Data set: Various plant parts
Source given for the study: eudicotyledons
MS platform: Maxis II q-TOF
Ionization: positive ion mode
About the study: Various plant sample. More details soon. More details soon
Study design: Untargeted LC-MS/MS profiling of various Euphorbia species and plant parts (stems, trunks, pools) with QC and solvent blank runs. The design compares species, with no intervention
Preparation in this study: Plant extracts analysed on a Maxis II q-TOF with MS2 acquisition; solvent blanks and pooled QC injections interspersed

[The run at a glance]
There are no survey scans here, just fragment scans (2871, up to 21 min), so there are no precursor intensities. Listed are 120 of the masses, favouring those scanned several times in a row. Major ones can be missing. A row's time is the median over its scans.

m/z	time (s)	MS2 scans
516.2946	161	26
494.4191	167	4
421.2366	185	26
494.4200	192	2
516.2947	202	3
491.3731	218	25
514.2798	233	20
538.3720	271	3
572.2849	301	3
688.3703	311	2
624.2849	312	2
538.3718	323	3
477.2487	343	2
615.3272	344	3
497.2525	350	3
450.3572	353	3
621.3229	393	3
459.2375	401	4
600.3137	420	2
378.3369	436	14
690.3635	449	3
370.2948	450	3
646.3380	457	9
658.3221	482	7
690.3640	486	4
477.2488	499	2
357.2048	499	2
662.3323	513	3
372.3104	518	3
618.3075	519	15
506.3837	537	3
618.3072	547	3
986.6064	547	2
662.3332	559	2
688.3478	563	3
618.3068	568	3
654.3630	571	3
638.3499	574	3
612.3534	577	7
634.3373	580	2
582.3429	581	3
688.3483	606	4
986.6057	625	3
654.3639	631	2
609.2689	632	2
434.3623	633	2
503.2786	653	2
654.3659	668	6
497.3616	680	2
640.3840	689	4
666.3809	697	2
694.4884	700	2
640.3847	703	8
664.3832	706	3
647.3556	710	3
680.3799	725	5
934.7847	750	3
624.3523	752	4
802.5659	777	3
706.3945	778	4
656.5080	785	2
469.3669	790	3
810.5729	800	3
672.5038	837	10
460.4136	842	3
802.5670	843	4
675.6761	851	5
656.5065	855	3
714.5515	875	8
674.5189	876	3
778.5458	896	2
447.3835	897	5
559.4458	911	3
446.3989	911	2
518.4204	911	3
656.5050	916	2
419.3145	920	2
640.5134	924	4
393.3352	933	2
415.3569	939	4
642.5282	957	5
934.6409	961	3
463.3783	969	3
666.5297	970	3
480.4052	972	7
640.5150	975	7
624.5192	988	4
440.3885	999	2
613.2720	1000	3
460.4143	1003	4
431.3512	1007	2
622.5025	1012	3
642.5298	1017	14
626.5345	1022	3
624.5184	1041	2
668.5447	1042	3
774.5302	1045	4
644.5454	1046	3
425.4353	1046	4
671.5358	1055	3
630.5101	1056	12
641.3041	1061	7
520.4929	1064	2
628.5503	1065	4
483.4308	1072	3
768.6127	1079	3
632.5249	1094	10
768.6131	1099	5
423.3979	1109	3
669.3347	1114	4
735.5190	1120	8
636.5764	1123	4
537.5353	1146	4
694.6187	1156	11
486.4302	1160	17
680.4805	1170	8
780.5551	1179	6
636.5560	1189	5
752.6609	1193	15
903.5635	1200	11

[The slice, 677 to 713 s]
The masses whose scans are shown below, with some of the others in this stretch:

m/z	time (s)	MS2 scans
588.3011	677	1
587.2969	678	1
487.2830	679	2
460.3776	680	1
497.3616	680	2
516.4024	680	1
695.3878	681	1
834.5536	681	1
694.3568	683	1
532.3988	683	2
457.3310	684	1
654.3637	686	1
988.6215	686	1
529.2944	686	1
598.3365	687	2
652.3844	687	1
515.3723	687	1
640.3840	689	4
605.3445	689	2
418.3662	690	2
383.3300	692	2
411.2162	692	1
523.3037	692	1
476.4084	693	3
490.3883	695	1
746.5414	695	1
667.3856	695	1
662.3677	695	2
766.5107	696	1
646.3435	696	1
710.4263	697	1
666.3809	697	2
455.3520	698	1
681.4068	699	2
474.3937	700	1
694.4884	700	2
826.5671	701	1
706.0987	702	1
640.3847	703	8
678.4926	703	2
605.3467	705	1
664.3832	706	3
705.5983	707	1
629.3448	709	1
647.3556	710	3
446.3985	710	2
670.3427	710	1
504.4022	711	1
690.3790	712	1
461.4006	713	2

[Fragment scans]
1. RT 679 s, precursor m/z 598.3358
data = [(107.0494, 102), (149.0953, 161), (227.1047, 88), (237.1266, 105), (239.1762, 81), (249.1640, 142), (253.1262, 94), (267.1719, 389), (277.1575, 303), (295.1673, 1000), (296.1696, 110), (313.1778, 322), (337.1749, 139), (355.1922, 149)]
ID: Likely formula C34H44O8 ([M+NH4]+, ion C34H48NO8+). Confidence 0.98. Class: Prenol lipids.
Assigned peaks: 313.1778: C20H25O3+; 295.1673: C20H23O2+; 277.1575: C20H21O+; 267.1719: C19H23O+; 253.1262: C10H21O7+; 249.1640: C19H21+; 237.1266: C17H17O+; 227.1047: C15H15O2+; 149.0953: C10H13O+; 107.0494: C7H7O+

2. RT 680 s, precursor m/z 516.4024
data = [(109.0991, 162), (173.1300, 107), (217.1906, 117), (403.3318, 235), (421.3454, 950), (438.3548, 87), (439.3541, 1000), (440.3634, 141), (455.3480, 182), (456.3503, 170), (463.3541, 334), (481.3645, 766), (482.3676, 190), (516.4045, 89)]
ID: Likely formula C32H50O4 ([M+NH4]+, ion C32H54NO4+). Confidence 0.97.
Assigned peaks: 516.4045: precursor; 481.3645: C32H49O3+ (loss of H2O + NH3); 463.3541: C32H47O2+ (loss of 2 H2O + NH3); 455.3480: C30H47O3+ (loss of C2H7NO); 440.3634: C30H48O2+•; 439.3541: C30H47O2+ (loss of C2H7NO2); 438.3548: C26H48NO4+ (loss of C6H6); 421.3454: C30H45O+; 403.3318: C30H43+

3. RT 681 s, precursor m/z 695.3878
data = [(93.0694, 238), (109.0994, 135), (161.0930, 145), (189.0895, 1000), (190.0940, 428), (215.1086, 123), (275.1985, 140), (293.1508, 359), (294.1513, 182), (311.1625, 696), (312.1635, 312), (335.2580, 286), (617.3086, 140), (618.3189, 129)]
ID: Fragments with one fitting formula: 93.0694 C7H9+.

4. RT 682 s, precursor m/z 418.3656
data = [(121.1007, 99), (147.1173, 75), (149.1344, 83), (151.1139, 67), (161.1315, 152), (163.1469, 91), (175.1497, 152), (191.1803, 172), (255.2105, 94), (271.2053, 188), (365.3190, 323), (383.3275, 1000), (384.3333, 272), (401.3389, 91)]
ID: Likely formula C27H44O2 ([M+NH4]+, ion C27H48NO2+). Confidence 0.94. Class: Steroids and steroid derivatives.
Assigned peaks: 401.3389: C27H45O2+ (loss of NH3); 383.3275: C27H43O+ (loss of H2O + NH3); 365.3190: C27H41+ (loss of 2 H2O + NH3); 163.1469: C12H19+; 161.1315: C12H17+; 147.1173: C11H15+

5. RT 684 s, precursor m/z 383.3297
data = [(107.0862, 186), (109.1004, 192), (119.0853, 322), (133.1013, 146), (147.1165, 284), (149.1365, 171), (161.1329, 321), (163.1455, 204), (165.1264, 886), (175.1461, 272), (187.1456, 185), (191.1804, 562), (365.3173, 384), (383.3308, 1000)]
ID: The ion is C27H43O+. Confidence 0.98.
Assigned peaks: 383.3308: precursor; 365.3173: C27H41+ (loss of H2O); 165.1264: C11H17O+; 161.1329: C12H17+; 147.1165: C11H15+; 119.0853: C9H11+; 109.1004: C8H13+

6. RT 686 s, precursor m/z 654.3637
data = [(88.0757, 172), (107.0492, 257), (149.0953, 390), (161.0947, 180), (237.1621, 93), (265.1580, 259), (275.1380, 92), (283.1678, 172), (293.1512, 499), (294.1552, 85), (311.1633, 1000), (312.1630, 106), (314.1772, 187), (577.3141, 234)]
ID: Likely formula C37H48O9 ([M+NH4]+, ion C37H52NO9+). Confidence 0.97. Class: Prenol lipids.
Assigned peaks: 577.3141: C35H45O7+ (loss of C2H7NO2); 312.1630: C12H26NO8+; 311.1633: C20H23O3+; 293.1512: C20H21O2+; 283.1678: C19H23O2+; 265.1580: C19H21O+; 237.1621: C18H21+; 161.0947: C11H13O+; 149.0953: C10H13O+; 107.0492: C7H7O+

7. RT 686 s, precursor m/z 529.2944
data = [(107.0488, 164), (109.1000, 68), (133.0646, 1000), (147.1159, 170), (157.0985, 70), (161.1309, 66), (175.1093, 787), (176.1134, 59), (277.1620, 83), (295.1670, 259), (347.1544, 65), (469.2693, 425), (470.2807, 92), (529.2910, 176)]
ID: Fragments with one fitting formula: 147.1159 C11H15+, 109.1000 C8H13+.

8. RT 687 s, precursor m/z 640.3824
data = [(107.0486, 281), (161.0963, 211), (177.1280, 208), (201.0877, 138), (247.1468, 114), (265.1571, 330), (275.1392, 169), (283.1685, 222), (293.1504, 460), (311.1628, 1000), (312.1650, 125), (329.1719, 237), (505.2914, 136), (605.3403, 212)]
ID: Likely formula C37H50O8 ([M+NH4]+, ion C37H54NO8+). Confidence 0.97. Class: Prenol lipids.
Assigned peaks: 505.2914: C32H41O5+ (loss of C5H13NO3); 329.1719: C20H25O4+; 311.1628: C20H23O3+; 283.1685: C19H23O2+; 265.1571: C19H21O+; 247.1468: C19H19+; 161.0963: C11H13O+; 107.0486: C7H7O+

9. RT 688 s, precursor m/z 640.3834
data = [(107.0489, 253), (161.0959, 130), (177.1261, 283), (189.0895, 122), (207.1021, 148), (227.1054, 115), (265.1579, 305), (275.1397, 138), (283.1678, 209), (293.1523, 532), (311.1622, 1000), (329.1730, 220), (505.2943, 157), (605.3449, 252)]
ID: Likely formula C37H50O8 ([M+NH4]+, ion C37H54NO8+). Confidence 0.98. Class: Prenol lipids.
Assigned peaks: 605.3449: C37H49O7+ (loss of H2O + NH3); 505.2943: C32H41O5+ (loss of C5H13NO3); 329.1730: C20H25O4+; 311.1622: C20H23O3+; 293.1523: C20H21O2+; 283.1678: C19H23O2+; 265.1579: C19H21O+; 227.1054: C15H15O2+; 207.1021: C12H15O3+; 189.0895: C12H13O2+; 177.1261: C12H17O+; 161.0959: C11H13O+; 107.0489: C7H7O+

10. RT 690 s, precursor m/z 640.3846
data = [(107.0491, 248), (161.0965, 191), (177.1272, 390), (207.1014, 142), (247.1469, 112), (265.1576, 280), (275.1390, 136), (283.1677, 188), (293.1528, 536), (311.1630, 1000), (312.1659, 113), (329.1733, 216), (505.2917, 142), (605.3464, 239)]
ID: Likely formula C37H50O8 ([M+NH4]+, ion C37H54NO8+). Confidence 0.99. Class: Prenol lipids.
Assigned peaks: 605.3464: C37H49O7+ (loss of H2O + NH3); 505.2917: C32H41O5+ (loss of C5H13NO3); 329.1733: C20H25O4+; 311.1630: C20H23O3+; 293.1528: C20H21O2+; 283.1677: C19H23O2+; 265.1576: C19H21O+; 247.1469: C19H19+; 207.1014: C12H15O3+; 177.1272: C12H17O+; 161.0965: C11H13O+; 107.0491: C7H7O+

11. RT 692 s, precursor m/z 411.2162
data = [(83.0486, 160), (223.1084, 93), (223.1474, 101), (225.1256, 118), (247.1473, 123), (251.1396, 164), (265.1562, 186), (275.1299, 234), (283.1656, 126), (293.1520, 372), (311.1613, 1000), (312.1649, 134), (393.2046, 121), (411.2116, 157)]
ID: The ion is C25H31O5+. Confidence 0.95.
Assigned peaks: 411.2116: precursor; 393.2046: C25H29O4+ (loss of H2O); 311.1613: C20H23O3+ (loss of C5H8O2); 293.1520: C20H21O2+ (loss of C5H10O3); 265.1562: C19H21O+ (loss of C6H10O4); 247.1473: C19H19+ (loss of C6H12O5); 225.1256: C16H17O+ (loss of C9H14O4); 223.1474: C17H19+ (loss of C8H12O5); 83.0486: C5H7O+

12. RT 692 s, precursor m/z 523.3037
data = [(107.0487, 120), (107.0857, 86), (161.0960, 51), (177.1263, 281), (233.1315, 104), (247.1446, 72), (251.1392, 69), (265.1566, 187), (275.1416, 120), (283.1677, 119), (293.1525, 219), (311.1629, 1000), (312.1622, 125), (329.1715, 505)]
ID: Tentative composition C32H43O6+. Confidence 0.59.
Assigned peaks: 329.1715: C20H25O4+ (loss of C12H18O2); 311.1629: C20H23O3+; 293.1525: C20H21O2+; 283.1677: C19H23O2+; 275.1416: C20H19O+; 265.1566: C19H21O+; 233.1315: C18H17+; 177.1263: C12H17O+; 161.0960: C11H13O+; 107.0857: C8H11+; 107.0487: C7H7O+

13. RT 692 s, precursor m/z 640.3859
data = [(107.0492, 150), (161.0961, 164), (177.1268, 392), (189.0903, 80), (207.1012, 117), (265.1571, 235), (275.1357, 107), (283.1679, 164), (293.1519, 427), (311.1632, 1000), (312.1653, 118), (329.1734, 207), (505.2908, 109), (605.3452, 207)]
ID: Likely formula C37H50O8 ([M+NH4]+, ion C37H54NO8+). Confidence 0.99. Class: Prenol lipids.
Assigned peaks: 605.3452: C37H49O7+ (loss of H2O + NH3); 505.2908: C32H41O5+ (loss of C5H13NO3); 329.1734: C20H25O4+; 311.1632: C20H23O3+; 293.1519: C20H21O2+; 283.1679: C19H23O2+; 265.1571: C19H21O+; 207.1012: C12H15O3+; 189.0903: C12H13O2+; 177.1268: C12H17O+; 161.0961: C11H13O+; 107.0492: C7H7O+

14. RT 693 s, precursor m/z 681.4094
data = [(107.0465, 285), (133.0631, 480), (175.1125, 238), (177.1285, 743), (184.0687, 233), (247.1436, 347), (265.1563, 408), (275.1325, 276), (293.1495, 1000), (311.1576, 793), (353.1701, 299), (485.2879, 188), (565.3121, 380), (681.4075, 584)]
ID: The ion is C39H57N2O8+. This ion alone may not settle the call. Confidence 0.96.
Assigned peaks: 681.4075: precursor; 565.3121: C34H45O7+ (loss of C5H12N2O); 485.2879: C29H41O6+ (loss of C10H16N2O2); 353.1701: C17H25N2O6+; 311.1576: C15H23N2O5+; 293.1495: C15H21N2O4+; 265.1563: C19H21O+; 247.1436: C14H19N2O2+

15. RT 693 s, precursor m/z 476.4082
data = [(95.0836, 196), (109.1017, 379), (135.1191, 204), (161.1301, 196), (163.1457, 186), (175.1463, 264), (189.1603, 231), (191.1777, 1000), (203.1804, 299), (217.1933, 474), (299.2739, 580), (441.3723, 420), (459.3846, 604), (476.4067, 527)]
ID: Likely formula C30H50O3 ([M+NH4]+, ion C30H54NO3+). Confidence 0.94.
Assigned peaks: 476.4067: precursor; 459.3846: C30H51O3+ (loss of NH3); 441.3723: C30H49O2+ (loss of H2O + NH3); 299.2739: C22H35+ (loss of C8H19NO3); 217.1933: C16H25+; 191.1777: C14H23+; 109.1017: C8H13+

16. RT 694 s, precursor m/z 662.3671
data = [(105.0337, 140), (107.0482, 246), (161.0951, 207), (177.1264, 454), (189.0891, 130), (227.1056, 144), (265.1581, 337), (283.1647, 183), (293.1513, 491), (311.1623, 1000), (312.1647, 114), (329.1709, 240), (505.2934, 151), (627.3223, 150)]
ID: The ion is C37H53NNaO8+. This ion alone may not settle the call. Confidence 0.90.
Assigned peaks: 329.1709: C18H26NaO4+; 283.1647: C17H24NaO2+; 265.1581: C19H21O+; 227.1056: C15H15O2+; 189.0891: C10H14NaO2+; 177.1264: C12H17O+; 161.0951: C11H13O+; 107.0482: C7H7O+; 105.0337: C7H5O+

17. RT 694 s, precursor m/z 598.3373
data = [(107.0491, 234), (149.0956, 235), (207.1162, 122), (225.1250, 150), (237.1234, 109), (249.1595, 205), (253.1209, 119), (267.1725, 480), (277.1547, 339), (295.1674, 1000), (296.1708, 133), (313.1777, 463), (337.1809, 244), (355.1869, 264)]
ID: Likely formula C34H44O8 ([M+NH4]+, ion C34H48NO8+). Confidence 0.98. Class: Prenol lipids.
Assigned peaks: 355.1869: C22H27O4+; 313.1777: C20H25O3+; 295.1674: C20H23O2+; 267.1725: C19H23O+; 253.1209: C17H17O2+; 207.1162: C16H15+; 149.0956: C10H13O+; 107.0491: C7H7O+

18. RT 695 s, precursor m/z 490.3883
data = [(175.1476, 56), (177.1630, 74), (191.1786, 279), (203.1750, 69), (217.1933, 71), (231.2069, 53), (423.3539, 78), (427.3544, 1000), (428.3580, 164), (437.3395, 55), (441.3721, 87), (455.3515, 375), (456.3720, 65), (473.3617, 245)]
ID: Likely formula C30H48O4 ([M+NH4]+, ion C30H52NO4+). Confidence 0.94.
Assigned peaks: 473.3617: C30H49O4+ (loss of NH3); 455.3515: C30H47O3+ (loss of H2O + NH3); 437.3395: C30H45O2+ (loss of 2 H2O + NH3); 427.3544: C29H47O2+ (loss of CH5NO2); 217.1933: C16H25+; 191.1786: C14H23+; 177.1630: C13H21+; 175.1476: C13H19+

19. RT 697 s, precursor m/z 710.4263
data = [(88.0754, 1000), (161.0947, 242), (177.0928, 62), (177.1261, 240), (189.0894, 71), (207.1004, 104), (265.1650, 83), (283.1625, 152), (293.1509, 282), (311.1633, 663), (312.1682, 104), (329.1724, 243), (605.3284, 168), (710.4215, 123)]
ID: Fragments with one fitting formula: 88.0754 C4H10NO+.

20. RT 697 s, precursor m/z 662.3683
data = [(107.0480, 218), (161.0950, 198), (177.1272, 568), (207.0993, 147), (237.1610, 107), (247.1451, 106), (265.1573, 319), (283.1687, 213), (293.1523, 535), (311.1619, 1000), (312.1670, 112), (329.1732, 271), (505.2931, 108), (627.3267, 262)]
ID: The ion is C37H53NNaO8+. This ion alone may not settle the call. Confidence 0.90.
Assigned peaks: 293.1523: C20H21O2+; 283.1687: C19H23O2+; 265.1573: C19H21O+; 207.0993: C10H16NaO3+; 177.1272: C12H17O+; 161.0950: C11H13O+; 107.0480: C7H7O+

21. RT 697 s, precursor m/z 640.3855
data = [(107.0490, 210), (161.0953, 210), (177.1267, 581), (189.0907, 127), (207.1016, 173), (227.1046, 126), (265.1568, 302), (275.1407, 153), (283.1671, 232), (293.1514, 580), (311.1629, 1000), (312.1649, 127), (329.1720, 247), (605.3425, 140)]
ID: Likely formula C37H50O8 ([M+NH4]+, ion C37H54NO8+). Confidence 0.99. Class: Prenol lipids.
Assigned peaks: 605.3425: C37H49O7+ (loss of H2O + NH3); 329.1720: C20H25O4+; 311.1629: C20H23O3+; 293.1514: C20H21O2+; 283.1671: C19H23O2+; 275.1407: C20H19O+; 265.1568: C19H21O+; 227.1046: C15H15O2+; 207.1016: C12H15O3+; 189.0907: C12H13O2+; 177.1267: C12H17O+; 161.0953: C11H13O+; 107.0490: C7H7O+

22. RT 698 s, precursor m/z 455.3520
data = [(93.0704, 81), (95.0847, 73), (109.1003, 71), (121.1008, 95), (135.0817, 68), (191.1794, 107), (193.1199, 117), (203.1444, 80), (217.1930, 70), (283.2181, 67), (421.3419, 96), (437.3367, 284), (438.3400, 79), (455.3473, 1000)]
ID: The ion is C30H47O3+. A better scan would help confirm this.

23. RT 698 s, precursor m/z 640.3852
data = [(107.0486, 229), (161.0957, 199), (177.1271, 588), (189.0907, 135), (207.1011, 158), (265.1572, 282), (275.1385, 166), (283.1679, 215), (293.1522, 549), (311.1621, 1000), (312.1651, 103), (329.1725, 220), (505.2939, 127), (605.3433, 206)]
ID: Likely formula C37H50O8 ([M+NH4]+, ion C37H54NO8+). Confidence 0.99. Class: Prenol lipids.
Assigned peaks: 605.3433: C37H49O7+ (loss of H2O + NH3); 505.2939: C32H41O5+ (loss of C5H13NO3); 329.1725: C20H25O4+; 311.1621: C20H23O3+; 293.1522: C20H21O2+; 283.1679: C19H23O2+; 265.1572: C19H21O+; 207.1011: C12H15O3+; 189.0907: C12H13O2+; 177.1271: C12H17O+; 161.0957: C11H13O+; 107.0486: C7H7O+

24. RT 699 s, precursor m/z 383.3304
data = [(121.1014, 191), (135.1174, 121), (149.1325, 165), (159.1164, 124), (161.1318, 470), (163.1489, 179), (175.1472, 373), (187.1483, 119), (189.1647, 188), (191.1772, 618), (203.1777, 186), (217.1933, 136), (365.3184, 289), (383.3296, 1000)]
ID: The ion is C27H43O+. Confidence 0.99.
Assigned peaks: 383.3296: precursor; 365.3184: C27H41+ (loss of H2O); 217.1933: C16H25+ (loss of C11H18O); 203.1777: C15H23+ (loss of C12H20O); 187.1483: C14H19+ (loss of C13H24O); 175.1472: C13H19+; 161.1318: C12H17+; 159.1164: C12H15+; 149.1325: C11H17+

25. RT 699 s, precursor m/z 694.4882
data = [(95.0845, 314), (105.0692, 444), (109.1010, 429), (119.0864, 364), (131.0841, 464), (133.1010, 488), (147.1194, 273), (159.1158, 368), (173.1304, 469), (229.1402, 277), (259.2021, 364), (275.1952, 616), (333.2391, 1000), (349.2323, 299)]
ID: Tentative composition C39H68NO9+. This ion alone may not settle the call. Confidence 0.68.
Assigned peaks: 333.2391: C21H33O3+; 159.1158: C12H15+; 131.0841: C10H11+; 109.1010: C8H13+; 105.0692: C8H9+; 95.0845: C7H11+

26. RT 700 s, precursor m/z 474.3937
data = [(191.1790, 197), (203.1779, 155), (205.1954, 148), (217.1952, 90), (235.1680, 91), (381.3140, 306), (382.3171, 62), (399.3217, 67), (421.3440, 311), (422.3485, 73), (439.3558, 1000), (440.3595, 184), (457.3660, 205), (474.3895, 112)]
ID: The ion is C30H52NO3+. Confidence 1.00.
Assigned peaks: 474.3895: precursor; 457.3660: C30H49O3+ (loss of NH3); 439.3558: C30H47O2+ (loss of H2O + NH3); 421.3440: C30H45O+ (loss of 2 H2O + NH3); 381.3140: C27H41O+; 235.1680: C15H23O2+; 217.1952: C16H25+; 205.1954: C15H25+; 203.1779: C15H23+; 191.1790: C14H23+

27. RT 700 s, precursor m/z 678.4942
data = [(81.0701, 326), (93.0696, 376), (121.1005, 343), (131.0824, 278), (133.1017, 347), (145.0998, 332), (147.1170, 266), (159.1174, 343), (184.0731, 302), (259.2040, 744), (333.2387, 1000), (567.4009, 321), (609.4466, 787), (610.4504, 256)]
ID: Fragments with one fitting formula: 147.1170 C11H15+, 93.0696 C7H9+, 81.0701 C6H9+.

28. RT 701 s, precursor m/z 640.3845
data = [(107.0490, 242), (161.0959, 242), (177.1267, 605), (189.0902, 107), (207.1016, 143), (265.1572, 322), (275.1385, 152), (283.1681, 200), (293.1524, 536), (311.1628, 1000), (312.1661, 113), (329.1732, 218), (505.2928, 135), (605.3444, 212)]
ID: Likely formula C37H50O8 ([M+NH4]+, ion C37H54NO8+). Confidence 0.99. Class: Prenol lipids.
Assigned peaks: 605.3444: C37H49O7+ (loss of H2O + NH3); 505.2928: C32H41O5+ (loss of C5H13NO3); 329.1732: C20H25O4+; 311.1628: C20H23O3+; 293.1524: C20H21O2+; 283.1681: C19H23O2+; 265.1572: C19H21O+; 207.1016: C12H15O3+; 189.0902: C12H13O2+; 177.1267: C12H17O+; 161.0959: C11H13O+; 107.0490: C7H7O+

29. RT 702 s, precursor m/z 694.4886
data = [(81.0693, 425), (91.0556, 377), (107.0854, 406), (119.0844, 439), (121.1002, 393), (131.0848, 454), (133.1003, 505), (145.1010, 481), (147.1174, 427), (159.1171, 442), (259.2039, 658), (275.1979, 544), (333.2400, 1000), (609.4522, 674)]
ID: Formula candidates: C39H68NO9+ 0.54. The first would be C39H67NO9 as [M+H]+. Under C39H68NO9+: fragment formulas: 333.2400 C21H33O3+, 275.1979 C18H27O2+, 259.2039 C18H27O+, 159.1171 C12H15+, 145.1010 C11H13+, 131.0848 C10H11+, 119.0844 C9H11+, 107.0854 C8H11+, 81.0693 C6H9+. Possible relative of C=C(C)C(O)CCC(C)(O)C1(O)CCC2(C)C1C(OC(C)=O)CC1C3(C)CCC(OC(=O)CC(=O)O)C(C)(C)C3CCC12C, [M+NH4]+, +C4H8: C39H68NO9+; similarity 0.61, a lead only.

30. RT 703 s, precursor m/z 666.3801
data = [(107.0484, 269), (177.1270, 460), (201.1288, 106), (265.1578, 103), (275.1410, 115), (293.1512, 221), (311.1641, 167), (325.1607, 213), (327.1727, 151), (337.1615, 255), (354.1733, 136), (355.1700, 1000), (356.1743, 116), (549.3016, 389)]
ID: Tentative composition C39H54NO8+. The selected precursor is its M+2 isotope peak. Confidence 0.66.

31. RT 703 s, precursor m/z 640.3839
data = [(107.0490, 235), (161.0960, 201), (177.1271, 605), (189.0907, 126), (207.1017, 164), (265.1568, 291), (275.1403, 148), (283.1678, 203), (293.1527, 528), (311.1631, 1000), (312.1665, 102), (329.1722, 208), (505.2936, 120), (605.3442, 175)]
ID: Likely formula C37H50O8 ([M+NH4]+, ion C37H54NO8+). Confidence 0.99. Class: Prenol lipids.
Assigned peaks: 605.3442: C37H49O7+ (loss of H2O + NH3); 505.2936: C32H41O5+ (loss of C5H13NO3); 329.1722: C20H25O4+; 311.1631: C20H23O3+; 293.1527: C20H21O2+; 283.1678: C19H23O2+; 275.1403: C20H19O+; 265.1568: C19H21O+; 207.1017: C12H15O3+; 189.0907: C12H13O2+; 177.1271: C12H17O+; 161.0960: C11H13O+; 107.0490: C7H7O+

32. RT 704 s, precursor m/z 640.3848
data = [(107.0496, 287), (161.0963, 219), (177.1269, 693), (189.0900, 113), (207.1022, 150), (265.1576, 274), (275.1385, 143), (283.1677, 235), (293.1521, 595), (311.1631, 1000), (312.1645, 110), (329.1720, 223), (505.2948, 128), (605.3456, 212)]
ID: Likely formula C37H50O8 ([M+NH4]+, ion C37H54NO8+). Confidence 0.99.
Assigned peaks: 605.3456: C37H49O7+ (loss of H2O + NH3); 505.2948: C32H41O5+ (loss of C5H13NO3); 329.1720: C20H25O4+; 311.1631: C20H23O3+; 293.1521: C20H21O2+; 283.1677: C19H23O2+; 265.1576: C19H21O+; 207.1022: C12H15O3+; 189.0900: C12H13O2+; 177.1269: C12H17O+; 161.0963: C11H13O+; 107.0496: C7H7O+

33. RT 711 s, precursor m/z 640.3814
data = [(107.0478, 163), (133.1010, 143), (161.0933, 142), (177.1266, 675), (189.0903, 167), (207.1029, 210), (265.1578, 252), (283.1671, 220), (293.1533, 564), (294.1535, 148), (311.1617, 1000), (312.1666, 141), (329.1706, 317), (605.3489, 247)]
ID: The ion is C37H54NO8+. Confidence 0.99. Class: Prenol lipids.
Assigned peaks: 605.3489: C37H49O7+ (loss of H2O + NH3); 311.1617: C20H23O3+; 294.1535: C12H24NO7+; 293.1533: C20H21O2+; 283.1671: C19H23O2+; 265.1578: C19H21O+; 207.1029: C15H13N+•; 189.0903: C12H13O2+; 177.1266: C12H17O+; 107.0478: C7H7O+

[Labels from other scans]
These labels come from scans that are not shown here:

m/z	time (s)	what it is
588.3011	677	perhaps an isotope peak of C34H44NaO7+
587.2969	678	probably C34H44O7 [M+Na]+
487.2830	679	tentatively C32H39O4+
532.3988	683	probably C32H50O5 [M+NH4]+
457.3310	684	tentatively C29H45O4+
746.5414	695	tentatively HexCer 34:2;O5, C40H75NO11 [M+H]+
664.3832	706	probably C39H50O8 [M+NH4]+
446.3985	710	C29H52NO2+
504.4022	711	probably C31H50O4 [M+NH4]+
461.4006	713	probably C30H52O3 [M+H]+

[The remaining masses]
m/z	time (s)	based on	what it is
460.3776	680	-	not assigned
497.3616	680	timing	probably [M+H-H2O]+ of the molecule that gives 532.3988 (C32H50O5)
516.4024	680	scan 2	probably C32H50O4 [M+NH4]+
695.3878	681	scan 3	not assigned
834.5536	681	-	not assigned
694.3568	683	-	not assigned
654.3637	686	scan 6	probably C37H48O9 [M+NH4]+
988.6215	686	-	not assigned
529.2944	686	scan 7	not assigned
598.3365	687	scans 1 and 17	probably C34H44O8 [M+NH4]+
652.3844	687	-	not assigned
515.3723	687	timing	probably [M+H]+ of the molecule that gives 532.3988 (C32H50O5)
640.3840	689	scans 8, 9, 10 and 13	probably C37H50O8 [M+NH4]+
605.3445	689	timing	probably [M+H-H2O]+ of the molecule that gives 640.3840 (C37H50O8)
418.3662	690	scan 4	probably C27H44O2 [M+NH4]+
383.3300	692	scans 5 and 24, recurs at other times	C27H43O+ (perhaps background, or a peak's tail)
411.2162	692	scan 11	C25H31O5+
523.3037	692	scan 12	tentatively C32H43O6+
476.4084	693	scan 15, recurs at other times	probably C30H50O3 [M+NH4]+ (perhaps background, or a peak's tail)
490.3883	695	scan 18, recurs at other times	probably C30H48O4 [M+NH4]+ (perhaps background, or a peak's tail)
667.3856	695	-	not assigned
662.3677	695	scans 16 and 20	probably C37H53NNaO8+
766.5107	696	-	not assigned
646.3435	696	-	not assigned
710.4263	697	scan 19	not assigned
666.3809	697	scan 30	perhaps an isotope peak of C39H54NO8+
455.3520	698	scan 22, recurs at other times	probably C30H47O3+ (perhaps background, or a peak's tail)
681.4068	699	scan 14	probably C39H57N2O8+
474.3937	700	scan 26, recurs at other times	C30H52NO3+ (perhaps background, or a peak's tail)
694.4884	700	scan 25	tentatively C39H68NO9+
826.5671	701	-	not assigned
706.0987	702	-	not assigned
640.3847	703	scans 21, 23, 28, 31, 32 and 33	probably C37H50O8 [M+NH4]+
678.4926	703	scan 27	not assigned
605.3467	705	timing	probably [M+H-H2O]+ of the molecule that gives 640.3847 (C37H50O8)
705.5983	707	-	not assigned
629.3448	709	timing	probably [M+H-H2O]+ of the molecule that gives 664.3832 (C39H50O8)
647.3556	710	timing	probably [M+H]+ of the molecule that gives 664.3832 (C39H50O8)
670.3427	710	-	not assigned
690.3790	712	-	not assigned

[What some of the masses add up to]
- At 683 s, 3 masses probably come from one molecule, C32H50O5: 532.3988 [M+NH4]+, 515.3723 [M+H]+ and 497.3616 [M+H-H2O]+.
- At 689 s, 2 masses probably come from one molecule, C37H50O8: 640.3840 [M+NH4]+ and 605.3445 [M+H-H2O]+.
- At 703 s, 2 masses probably come from one molecule, C37H50O8: 640.3847 [M+NH4]+ and 605.3467 [M+H-H2O]+.
- At 706 s, 3 masses probably come from one molecule, C39H50O8: 664.3832 [M+NH4]+, 647.3556 [M+H]+ and 629.3448 [M+H-H2O]+.